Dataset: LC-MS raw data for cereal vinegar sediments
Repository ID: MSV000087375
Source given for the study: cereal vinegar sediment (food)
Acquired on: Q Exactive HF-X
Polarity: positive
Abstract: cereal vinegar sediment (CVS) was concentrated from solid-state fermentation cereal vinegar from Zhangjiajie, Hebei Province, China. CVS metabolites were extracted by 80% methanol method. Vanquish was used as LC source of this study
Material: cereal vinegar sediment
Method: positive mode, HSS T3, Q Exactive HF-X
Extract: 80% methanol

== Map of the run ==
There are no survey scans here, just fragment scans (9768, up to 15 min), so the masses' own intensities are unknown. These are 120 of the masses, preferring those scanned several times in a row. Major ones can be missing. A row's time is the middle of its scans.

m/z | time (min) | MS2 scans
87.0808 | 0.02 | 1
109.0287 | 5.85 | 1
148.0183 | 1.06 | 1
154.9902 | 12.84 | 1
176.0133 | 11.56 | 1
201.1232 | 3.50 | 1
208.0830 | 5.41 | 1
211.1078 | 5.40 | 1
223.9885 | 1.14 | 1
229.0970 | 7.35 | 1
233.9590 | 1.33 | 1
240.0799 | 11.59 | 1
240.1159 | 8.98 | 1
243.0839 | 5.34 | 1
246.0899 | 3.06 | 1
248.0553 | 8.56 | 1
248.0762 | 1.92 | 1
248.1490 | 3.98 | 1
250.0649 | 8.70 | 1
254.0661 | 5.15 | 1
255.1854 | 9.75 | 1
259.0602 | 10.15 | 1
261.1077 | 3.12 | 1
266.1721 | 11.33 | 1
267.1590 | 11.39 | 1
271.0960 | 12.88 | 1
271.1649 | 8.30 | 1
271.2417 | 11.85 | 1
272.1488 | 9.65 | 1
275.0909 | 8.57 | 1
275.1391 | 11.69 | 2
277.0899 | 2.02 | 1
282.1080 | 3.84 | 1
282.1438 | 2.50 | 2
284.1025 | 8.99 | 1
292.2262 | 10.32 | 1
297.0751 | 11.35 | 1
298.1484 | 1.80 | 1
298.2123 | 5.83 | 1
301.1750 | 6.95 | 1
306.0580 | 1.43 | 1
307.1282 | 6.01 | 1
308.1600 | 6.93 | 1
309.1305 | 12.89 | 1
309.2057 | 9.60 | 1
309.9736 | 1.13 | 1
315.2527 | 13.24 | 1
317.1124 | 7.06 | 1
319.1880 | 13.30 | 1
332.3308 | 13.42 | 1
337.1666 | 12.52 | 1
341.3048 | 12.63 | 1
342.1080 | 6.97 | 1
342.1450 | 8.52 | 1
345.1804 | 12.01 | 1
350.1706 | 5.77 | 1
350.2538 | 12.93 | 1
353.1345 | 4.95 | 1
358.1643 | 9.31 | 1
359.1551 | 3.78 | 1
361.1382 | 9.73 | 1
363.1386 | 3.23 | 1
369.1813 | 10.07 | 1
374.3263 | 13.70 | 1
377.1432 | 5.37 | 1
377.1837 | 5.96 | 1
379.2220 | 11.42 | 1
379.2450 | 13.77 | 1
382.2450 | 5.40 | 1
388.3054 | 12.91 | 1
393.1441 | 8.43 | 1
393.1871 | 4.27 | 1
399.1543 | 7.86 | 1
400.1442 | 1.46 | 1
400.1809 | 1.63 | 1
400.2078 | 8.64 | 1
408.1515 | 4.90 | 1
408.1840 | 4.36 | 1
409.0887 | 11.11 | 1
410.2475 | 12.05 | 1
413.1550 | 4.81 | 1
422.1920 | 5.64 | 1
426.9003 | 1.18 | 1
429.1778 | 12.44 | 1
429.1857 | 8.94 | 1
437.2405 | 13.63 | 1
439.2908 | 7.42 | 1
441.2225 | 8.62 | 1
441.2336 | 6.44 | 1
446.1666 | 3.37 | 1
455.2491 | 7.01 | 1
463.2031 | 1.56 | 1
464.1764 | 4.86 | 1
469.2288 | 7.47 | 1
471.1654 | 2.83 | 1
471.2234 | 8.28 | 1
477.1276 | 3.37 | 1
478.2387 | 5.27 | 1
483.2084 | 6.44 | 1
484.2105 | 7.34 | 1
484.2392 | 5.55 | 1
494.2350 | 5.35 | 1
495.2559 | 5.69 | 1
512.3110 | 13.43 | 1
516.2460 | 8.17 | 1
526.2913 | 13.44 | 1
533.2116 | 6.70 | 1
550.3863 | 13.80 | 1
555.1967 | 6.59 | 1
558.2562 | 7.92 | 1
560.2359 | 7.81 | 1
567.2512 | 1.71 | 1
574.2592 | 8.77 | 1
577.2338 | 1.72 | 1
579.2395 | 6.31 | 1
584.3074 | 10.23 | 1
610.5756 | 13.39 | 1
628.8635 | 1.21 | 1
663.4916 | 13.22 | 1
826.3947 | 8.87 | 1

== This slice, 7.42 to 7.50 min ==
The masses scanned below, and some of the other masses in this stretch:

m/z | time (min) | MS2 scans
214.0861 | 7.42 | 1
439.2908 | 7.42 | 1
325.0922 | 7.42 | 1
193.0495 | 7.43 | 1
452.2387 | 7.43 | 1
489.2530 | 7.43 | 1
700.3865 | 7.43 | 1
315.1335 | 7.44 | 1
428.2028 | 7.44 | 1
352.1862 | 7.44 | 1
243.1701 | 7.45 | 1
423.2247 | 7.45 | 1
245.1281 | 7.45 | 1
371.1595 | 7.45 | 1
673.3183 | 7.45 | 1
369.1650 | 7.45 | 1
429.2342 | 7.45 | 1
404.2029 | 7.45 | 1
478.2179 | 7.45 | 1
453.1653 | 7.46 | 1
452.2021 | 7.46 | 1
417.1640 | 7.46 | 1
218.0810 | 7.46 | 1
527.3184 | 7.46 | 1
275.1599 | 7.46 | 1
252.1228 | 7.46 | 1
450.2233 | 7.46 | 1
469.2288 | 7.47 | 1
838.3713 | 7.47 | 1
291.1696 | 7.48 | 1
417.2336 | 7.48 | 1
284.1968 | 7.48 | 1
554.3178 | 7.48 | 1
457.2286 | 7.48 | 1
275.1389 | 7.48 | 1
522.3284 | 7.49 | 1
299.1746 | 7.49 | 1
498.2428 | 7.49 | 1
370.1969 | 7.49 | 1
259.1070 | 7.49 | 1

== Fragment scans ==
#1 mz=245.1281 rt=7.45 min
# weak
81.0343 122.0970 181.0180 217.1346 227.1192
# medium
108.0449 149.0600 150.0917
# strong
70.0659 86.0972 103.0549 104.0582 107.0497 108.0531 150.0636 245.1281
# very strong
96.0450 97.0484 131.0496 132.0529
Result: The ion is C14H17N2O2+. (p = 0.92).
Assigned peaks: 70.0659: C4H8N+; 86.0972: C5H12N+; 96.0450: C5H6NO+; 103.0549: C8H7+; 107.0497: C7H7O+; 108.0449: C6H6NO+; 131.0496: C9H7O+; 149.0600: C9H9O2+ loss of C5H8N2; 150.0917: C9H12NO+ loss of C5H5NO; 245.1281: C14H17N2O2+ (precursor)
Structure candidates for C14H16N2O2 [M+H]+, most likely first: 0.13 cyclo(L-Phe-D-Pro), O=C1NC(Cc2ccccc2)C(=O)N2CCCC12; 0.03 N-(2-oxopiperidin-3-yl)-3-phenylprop-2-enamide, O=C(C=Cc1ccccc1)NC1CCCNC1=O; 0.84 none of these

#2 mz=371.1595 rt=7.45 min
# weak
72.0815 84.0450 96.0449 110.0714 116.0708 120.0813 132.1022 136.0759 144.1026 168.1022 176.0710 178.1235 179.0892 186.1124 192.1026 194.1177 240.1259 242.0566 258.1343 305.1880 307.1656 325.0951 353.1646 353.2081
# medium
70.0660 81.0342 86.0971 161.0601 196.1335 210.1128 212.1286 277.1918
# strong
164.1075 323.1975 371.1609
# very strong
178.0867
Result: Formula candidates: C20H23N2O5+, score 0.90. If right, neutral C20H22N2O5, [M+H]+. Under C20H23N2O5+: fragments: 212.1286 C11H18NO3+, 210.1128 C11H16NO3+, 196.1335 C11H18NO2+, 178.0867 C10H12NO2+, 164.1075 C10H14NO+, 161.0601 C10H9O2+, 86.0971 C5H12N+, 81.0342 C5H5O+, 70.0660 C4H8N+. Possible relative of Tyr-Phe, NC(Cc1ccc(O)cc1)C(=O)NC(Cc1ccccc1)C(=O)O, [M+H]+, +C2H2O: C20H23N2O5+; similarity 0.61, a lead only.

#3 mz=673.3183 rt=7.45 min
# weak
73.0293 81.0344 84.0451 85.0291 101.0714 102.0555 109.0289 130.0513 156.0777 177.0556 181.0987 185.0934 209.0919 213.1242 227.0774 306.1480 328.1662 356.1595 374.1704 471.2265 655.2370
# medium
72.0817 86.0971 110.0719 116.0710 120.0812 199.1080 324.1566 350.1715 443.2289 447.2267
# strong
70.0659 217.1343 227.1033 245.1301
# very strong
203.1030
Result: Tentative composition C32H45N6O10+. (p = 0.54).
Assigned peaks: 70.0659: C4H8N+; 72.0817: C4H10N+; 86.0971: C5H12N+; 110.0719: C5H8N3+; 116.0710: C5H10NO2+; 120.0812: C8H10N+; 199.1080: C9H15N2O3+; 203.1030: C8H15N2O4+; 217.1343: C13H17N2O+; 227.1033: C10H15N2O4+; 245.1301: C14H17N2O2+; 324.1566: C15H22N3O5+; 443.2289: C22H35O9+; 447.2267: C22H31N4O6+

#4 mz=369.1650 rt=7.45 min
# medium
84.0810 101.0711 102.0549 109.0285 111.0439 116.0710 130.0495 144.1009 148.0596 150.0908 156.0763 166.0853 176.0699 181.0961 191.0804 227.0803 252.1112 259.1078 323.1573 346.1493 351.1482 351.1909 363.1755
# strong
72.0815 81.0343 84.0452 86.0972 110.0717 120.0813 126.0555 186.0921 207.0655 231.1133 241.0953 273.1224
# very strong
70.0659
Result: Tentative composition C17H25N2O7+. Another ion of the same compound would help confirm this. (p = 0.75).
Assigned peaks: 70.0659: C4H8N+; 72.0815: C4H10N+; 81.0343: C5H5O+; 84.0452: C4H6NO+; 84.0810: C5H10N+; 86.0972: C5H12N+; 101.0711: C4H9N2O+; 102.0549: C4H8NO2+; 109.0285: C6H5O2+; 111.0439: C6H7O2+; 116.0710: C5H10NO2+; 120.0813: C8H10N+; 126.0555: C6H8NO2+; 130.0495: C5H8NO3+; 186.0921: C12H12NO+; 207.0655: C11H11O4+; 231.1133: C13H15N2O2+; 241.0953: C11H15NO5+•; 259.1078: C14H15N2O3+; 273.1224: C12H19NO6+•

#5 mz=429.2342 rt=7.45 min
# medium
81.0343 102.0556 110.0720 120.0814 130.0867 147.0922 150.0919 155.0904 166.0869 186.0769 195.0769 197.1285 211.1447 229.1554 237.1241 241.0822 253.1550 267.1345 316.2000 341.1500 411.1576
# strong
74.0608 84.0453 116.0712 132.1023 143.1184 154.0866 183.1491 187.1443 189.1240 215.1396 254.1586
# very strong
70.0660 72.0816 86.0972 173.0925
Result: Tentative composition C19H33N4O7+. (p = 0.56).
Assigned peaks: 70.0660: C4H8N+; 72.0816: C4H10N+; 74.0608: C3H8NO+; 81.0343: C5H5O+; 84.0453: C4H6NO+; 86.0972: C5H12N+; 102.0556: C4H8NO2+; 110.0720: C5H8N3+; 116.0712: C5H10NO2+; 120.0814: C8H10N+; 130.0867: C6H12NO2+; 132.1023: C6H14NO2+; 143.1184: C7H15N2O+; 147.0922: C9H11N2+; 150.0919: C9H12NO+; 154.0866: C8H12NO2+; 166.0869: C9H12NO2+; 173.0925: C7H13N2O3+; 183.1491: C10H19N2O+; 186.0769: C8H12NO4+; 187.1443: C9H19N2O2+; 189.1240: C8H17N2O3+; 195.0769: C9H11N2O3+; 197.1285: C10H17N2O2+; 211.1447: C11H19N2O2+; 215.1396: C10H19N2O3+; 229.1554: C11H21N2O3+; 237.1241: C12H17N2O3+; 241.0822: C10H13N2O5+; 253.1550: C13H21N2O3+; 267.1345: C13H19N2O4+

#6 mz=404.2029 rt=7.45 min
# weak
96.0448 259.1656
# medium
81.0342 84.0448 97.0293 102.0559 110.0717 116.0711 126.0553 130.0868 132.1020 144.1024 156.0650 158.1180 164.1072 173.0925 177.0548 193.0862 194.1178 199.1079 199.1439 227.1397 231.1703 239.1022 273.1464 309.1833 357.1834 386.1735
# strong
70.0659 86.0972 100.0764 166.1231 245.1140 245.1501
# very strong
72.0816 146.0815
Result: Tentative composition C17H30N3O8+. Another ion of the same compound would help confirm this. (p = 0.72).
Assigned peaks: 70.0659: C4H8N+; 72.0816: C4H10N+; 81.0342: C5H5O+; 84.0448: C4H6NO+; 86.0972: C5H12N+; 97.0293: C5H5O2+; 100.0764: C5H10NO+; 102.0559: C4H8NO2+; 110.0717: C5H8N3+; 116.0711: C5H10NO2+; 126.0553: C6H8NO2+; 130.0868: C6H12NO2+; 132.1020: C6H14NO2+; 144.1024: C7H14NO2+; 146.0815: C6H12NO3+; 158.1180: C8H16NO2+; 164.1072: C10H14NO+; 166.1231: C10H16NO+; 173.0925: C7H13N2O3+; 177.0548: C10H9O3+; 193.0862: C11H13O3+; 194.1178: C11H16NO2+; 199.1079: C9H15N2O3+; 227.1397: C11H19N2O3+; 245.1140: C10H17N2O5+; 245.1501: C11H21N2O4+; 273.1464: C12H21N2O5+

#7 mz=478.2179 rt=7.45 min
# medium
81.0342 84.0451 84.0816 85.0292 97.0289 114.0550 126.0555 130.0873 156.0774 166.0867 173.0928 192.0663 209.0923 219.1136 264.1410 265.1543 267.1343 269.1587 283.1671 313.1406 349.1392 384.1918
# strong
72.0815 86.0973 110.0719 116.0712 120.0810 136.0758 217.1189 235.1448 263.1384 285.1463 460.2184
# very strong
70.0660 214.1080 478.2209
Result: Tentative composition C23H32N3O8+. (p = 0.54).
Assigned peaks: 70.0660: C4H8N+; 72.0815: C4H10N+; 81.0342: C5H5O+; 84.0451: C4H6NO+; 84.0816: C5H10N+; 85.0292: C4H5O2+; 86.0973: C5H12N+; 97.0289: C5H5O2+; 110.0719: C5H8N3+; 114.0550: C5H8NO2+; 116.0712: C5H10NO2+; 120.0810: C8H10N+; 126.0555: C6H8NO2+; 130.0873: C6H12NO2+; 136.0758: C8H10NO+; 156.0774: C6H10N3O2+; 166.0867: C9H12NO2+; 173.0928: C7H13N2O3+; 192.0663: C10H10NO3+; 209.0923: C10H13N2O3+; 214.1080: C10H16NO4+; 217.1189: C9H17N2O4+; 219.1136: C12H15N2O2+; 235.1448: C13H19N2O2+; 267.1343: C13H19N2O4+; 283.1671: C14H23N2O4+; 285.1463: C13H21N2O5+; 313.1406: C14H21N2O6+; 478.2209: C23H32N3O8+ (precursor)

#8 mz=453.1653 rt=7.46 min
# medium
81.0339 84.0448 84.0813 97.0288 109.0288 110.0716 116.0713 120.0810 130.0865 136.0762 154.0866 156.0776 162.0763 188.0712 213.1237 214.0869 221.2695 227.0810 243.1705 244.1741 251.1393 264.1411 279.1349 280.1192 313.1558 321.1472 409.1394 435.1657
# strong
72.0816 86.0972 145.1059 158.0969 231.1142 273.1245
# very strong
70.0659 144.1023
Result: Formula candidates: C24H25N2O7+, score 0.70. If right, neutral C24H24N2O7, [M+H]+. Under C24H25N2O7+: fragment formulas: 313.1558 C18H21N2O3+, 280.1192 C14H18NO5+, 279.1349 C14H19N2O4+, 273.1245 C15H17N2O3+, 251.1393 C13H19N2O3+, 231.1142 C13H15N2O2+, 214.0869 C13H12NO2+, 213.1237 C10H17N2O3+, 188.0712 C11H10NO2+, 162.0763 C6H12NO4+, 158.0969 C11H12N+, 154.0866 C8H12NO2+, 144.1023 C7H14NO2+, 136.0762 C8H10NO+, 130.0865 C6H12NO2+, 120.0810 C8H10N+, 116.0713 C5H10NO2+, 109.0288 C6H5O2+, 97.0288 C5H5O2+, 86.0972 C5H12N+, 84.0813 C5H10N+, 84.0448 C4H6NO+, 81.0339 C5H5O+, 72.0816 C4H10N+, 70.0659 C4H8N+.

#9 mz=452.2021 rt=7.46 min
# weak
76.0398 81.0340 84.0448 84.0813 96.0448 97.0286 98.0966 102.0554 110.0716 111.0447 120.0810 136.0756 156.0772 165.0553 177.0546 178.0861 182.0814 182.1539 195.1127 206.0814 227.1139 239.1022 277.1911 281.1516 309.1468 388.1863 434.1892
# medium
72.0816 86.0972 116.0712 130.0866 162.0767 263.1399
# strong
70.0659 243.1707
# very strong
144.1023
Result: The ion is C21H30N3O8+. Another ion of the same compound would help confirm this. (p = 0.96).
Assigned peaks: 70.0659: C4H8N+; 72.0816: C4H10N+; 86.0972: C5H12N+; 116.0712: C5H10NO2+; 130.0866: C6H12NO2+; 144.1023: C7H14NO2+; 162.0767: C6H12NO4+; 243.1707: C12H23N2O3+; 263.1399: C14H19N2O3+

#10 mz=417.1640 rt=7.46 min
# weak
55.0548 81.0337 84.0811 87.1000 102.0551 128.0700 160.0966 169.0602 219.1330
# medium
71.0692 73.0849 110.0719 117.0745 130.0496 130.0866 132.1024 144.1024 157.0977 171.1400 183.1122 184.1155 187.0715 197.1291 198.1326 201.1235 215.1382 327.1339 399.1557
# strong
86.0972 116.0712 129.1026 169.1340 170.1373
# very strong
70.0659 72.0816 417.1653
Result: Neutral losses: H2O to 399.1557. By mass alone: 169.1340 C9H17N2O+, 157.0977 C7H13N2O2+, 144.1024 C7H14NO2+, 132.1024 C6H14NO2+, 130.0866 C6H12NO2+, 129.1026 C6H13N2O+, 116.0712 C5H10NO2+, 110.0719 C5H8N3+, 102.0551 C4H8NO2+, 86.0972 C5H12N+, 84.0811 C5H10N+, 81.0337 C5H5O+, 72.0816 C4H10N+, 70.0659 C4H8N+. Commonly read as 86.0972 (leucine or isoleucine immonium), 70.0659 (proline immonium), though other structures fit. Formula candidates: C21H25N2O7+, score 0.13.

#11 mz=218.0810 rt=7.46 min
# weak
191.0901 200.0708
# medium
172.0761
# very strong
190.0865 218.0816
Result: Ion C12H12NO3+, likely [M+H]+ of C12H11NO3; structure open. (p = 0.99).
Assigned peaks: 172.0761: C11H10NO+ loss of CH2O2; 190.0865: C11H12NO2+ loss of CO; 218.0816: C12H12NO3+ (precursor)

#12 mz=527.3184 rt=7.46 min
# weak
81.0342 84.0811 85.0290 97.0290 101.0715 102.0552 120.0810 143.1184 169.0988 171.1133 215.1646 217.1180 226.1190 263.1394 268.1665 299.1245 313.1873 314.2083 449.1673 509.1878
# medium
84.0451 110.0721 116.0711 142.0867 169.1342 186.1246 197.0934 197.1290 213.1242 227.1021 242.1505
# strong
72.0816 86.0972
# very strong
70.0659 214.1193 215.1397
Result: By mass alone: 116.0711 C5H10NO2+, 110.0721 C5H8N3+, 86.0972 C5H12N+, 70.0659 C4H8N+. Commonly read as 86.0972 (leucine or isoleucine immonium), 70.0659 (proline immonium), though other structures fit. Formula candidates: C24H43N6O7+, score 0.10.

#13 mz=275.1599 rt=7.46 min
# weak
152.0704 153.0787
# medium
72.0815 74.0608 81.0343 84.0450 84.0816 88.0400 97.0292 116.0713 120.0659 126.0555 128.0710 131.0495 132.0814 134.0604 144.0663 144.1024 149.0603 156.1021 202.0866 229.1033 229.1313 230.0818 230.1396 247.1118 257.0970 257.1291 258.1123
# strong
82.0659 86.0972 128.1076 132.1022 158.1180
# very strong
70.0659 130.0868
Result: Ion C12H23N2O5+, likely [M+H]+ of C12H22N2O5; structure open. (p = 0.95).
Assigned peaks: 70.0659: C4H8N+; 72.0815: C4H10N+; 74.0608: C3H8NO+; 81.0343: C5H5O+; 82.0659: C5H8N+; 84.0450: C4H6NO+; 84.0816: C5H10N+; 86.0972: C5H12N+; 88.0400: C3H6NO2+; 97.0292: C5H5O2+; 116.0713: C5H10NO2+; 120.0659: C4H10NO3+; 126.0555: C6H8NO2+; 128.0710: C6H10NO2+; 128.1076: C7H14NO+; 130.0868: C6H12NO2+; 131.0495: C9H7O+; 132.0814: C9H10N+; 132.1022: C6H14NO2+; 134.0604: C8H8NO+; 144.0663: C6H10NO3+; 144.1024: C7H14NO2+; 149.0603: C9H9O2+; 156.1021: C8H14NO2+; 158.1180: C8H16NO2+; 230.1396: C11H20NO4+ loss of CH3NO

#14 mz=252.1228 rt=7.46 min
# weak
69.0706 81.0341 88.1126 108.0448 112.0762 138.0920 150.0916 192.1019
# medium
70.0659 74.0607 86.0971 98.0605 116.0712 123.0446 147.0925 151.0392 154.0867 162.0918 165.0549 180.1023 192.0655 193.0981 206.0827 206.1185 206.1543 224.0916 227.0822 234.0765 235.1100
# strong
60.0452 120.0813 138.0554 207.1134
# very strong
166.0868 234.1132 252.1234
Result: The ion is C13H18NO4+. (p = 1.00).
Assigned peaks: 60.0452: C2H6NO+; 69.0706: C5H9+; 70.0659: C4H8N+; 74.0607: C3H8NO+; 81.0341: C5H5O+; 86.0971: C5H12N+; 88.1126: C5H14N+; 98.0605: C5H8NO+; 108.0448: C6H6NO+; 112.0762: C6H10NO+; 116.0712: C5H10NO2+; 120.0813: C8H10N+; 123.0446: C7H7O2+; 138.0554: C7H8NO2+; 138.0920: C8H12NO+; 150.0916: C9H12NO+; 151.0392: C8H7O3+; 154.0867: C8H12NO2+ loss of C5H6O2; 162.0918: C10H12NO+ loss of C3H6O3; 165.0549: C9H9O3+ loss of C4H9NO; 166.0868: C9H12NO2+ loss of C4H6O2; 180.1023: C10H14NO2+ loss of C3H4O2; 192.0655: C10H10NO3+ loss of C3H8O; 192.1019: C11H14NO2+ loss of C2H4O2; 206.0827: C11H12NO3+ loss of C2H6O; 206.1185: C12H16NO2+ loss of CH2O2; 234.1132: C13H16NO3+ loss of H2O; 252.1234: C13H18NO4+ (precursor)

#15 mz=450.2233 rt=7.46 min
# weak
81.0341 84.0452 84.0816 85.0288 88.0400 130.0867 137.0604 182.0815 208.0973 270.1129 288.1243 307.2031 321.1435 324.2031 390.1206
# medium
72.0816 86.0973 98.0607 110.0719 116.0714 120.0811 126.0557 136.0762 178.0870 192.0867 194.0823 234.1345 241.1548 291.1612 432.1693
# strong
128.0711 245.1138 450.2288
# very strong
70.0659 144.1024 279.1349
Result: Ion C22H32N3O7+, likely [M+H]+ of C22H31N3O7; structure open. (p = 0.81).
Assigned peaks: 70.0659: C4H8N+; 72.0816: C4H10N+; 86.0973: C5H12N+; 98.0607: C5H8NO+; 110.0719: C5H8N3+; 116.0714: C5H10NO2+; 120.0811: C8H10N+; 126.0557: C6H8NO2+; 128.0711: C6H10NO2+; 136.0762: C8H10NO+; 144.1024: C7H14NO2+; 178.0870: C10H12NO2+; 192.0867: C7H14NO5+; 194.0823: C10H12NO3+; 234.1345: C10H20NO5+; 241.1548: C12H21N2O3+; 245.1138: C10H17N2O5+; 279.1349: C14H19N2O4+; 291.1612: C17H23O4+; 450.2288: C22H32N3O7+ (precursor)

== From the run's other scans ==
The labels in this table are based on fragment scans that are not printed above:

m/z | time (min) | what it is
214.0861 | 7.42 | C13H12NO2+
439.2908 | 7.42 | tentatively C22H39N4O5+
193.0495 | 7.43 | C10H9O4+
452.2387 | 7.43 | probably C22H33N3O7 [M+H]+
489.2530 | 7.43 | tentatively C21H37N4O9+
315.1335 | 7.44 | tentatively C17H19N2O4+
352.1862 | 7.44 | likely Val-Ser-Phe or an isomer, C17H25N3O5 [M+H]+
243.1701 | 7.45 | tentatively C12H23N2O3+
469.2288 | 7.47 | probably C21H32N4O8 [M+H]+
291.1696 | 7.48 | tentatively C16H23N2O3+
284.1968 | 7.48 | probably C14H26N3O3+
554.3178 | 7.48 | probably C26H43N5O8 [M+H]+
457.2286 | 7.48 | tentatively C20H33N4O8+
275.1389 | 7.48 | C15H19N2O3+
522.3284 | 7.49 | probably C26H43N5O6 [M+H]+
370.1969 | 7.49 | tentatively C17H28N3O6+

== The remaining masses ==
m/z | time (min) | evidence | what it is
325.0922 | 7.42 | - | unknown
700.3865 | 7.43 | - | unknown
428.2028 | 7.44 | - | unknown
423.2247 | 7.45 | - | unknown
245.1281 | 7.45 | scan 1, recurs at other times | C14H17N2O2+ (perhaps background, or a peak's tail)
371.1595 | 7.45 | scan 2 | unknown
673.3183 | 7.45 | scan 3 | tentatively C32H45N6O10+
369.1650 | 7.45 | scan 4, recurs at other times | tentatively C17H25N2O7+ (perhaps background, or a peak's tail)
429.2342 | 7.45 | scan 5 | tentatively C19H33N4O7+
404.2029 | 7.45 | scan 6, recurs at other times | tentatively C17H30N3O8+ (perhaps background, or a peak's tail)
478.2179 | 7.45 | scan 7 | tentatively C23H32N3O8+
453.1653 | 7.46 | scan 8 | unknown
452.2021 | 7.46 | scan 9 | probably C21H30N3O8+
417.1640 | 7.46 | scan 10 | unknown
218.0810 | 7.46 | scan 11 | probably C12H11NO3 [M+H]+
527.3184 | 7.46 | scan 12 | unknown
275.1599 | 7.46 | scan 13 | probably C12H22N2O5 [M+H]+
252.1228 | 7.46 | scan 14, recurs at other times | C13H18NO4+ (perhaps background, or a peak's tail)
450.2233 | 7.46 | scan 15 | probably C22H31N3O7 [M+H]+
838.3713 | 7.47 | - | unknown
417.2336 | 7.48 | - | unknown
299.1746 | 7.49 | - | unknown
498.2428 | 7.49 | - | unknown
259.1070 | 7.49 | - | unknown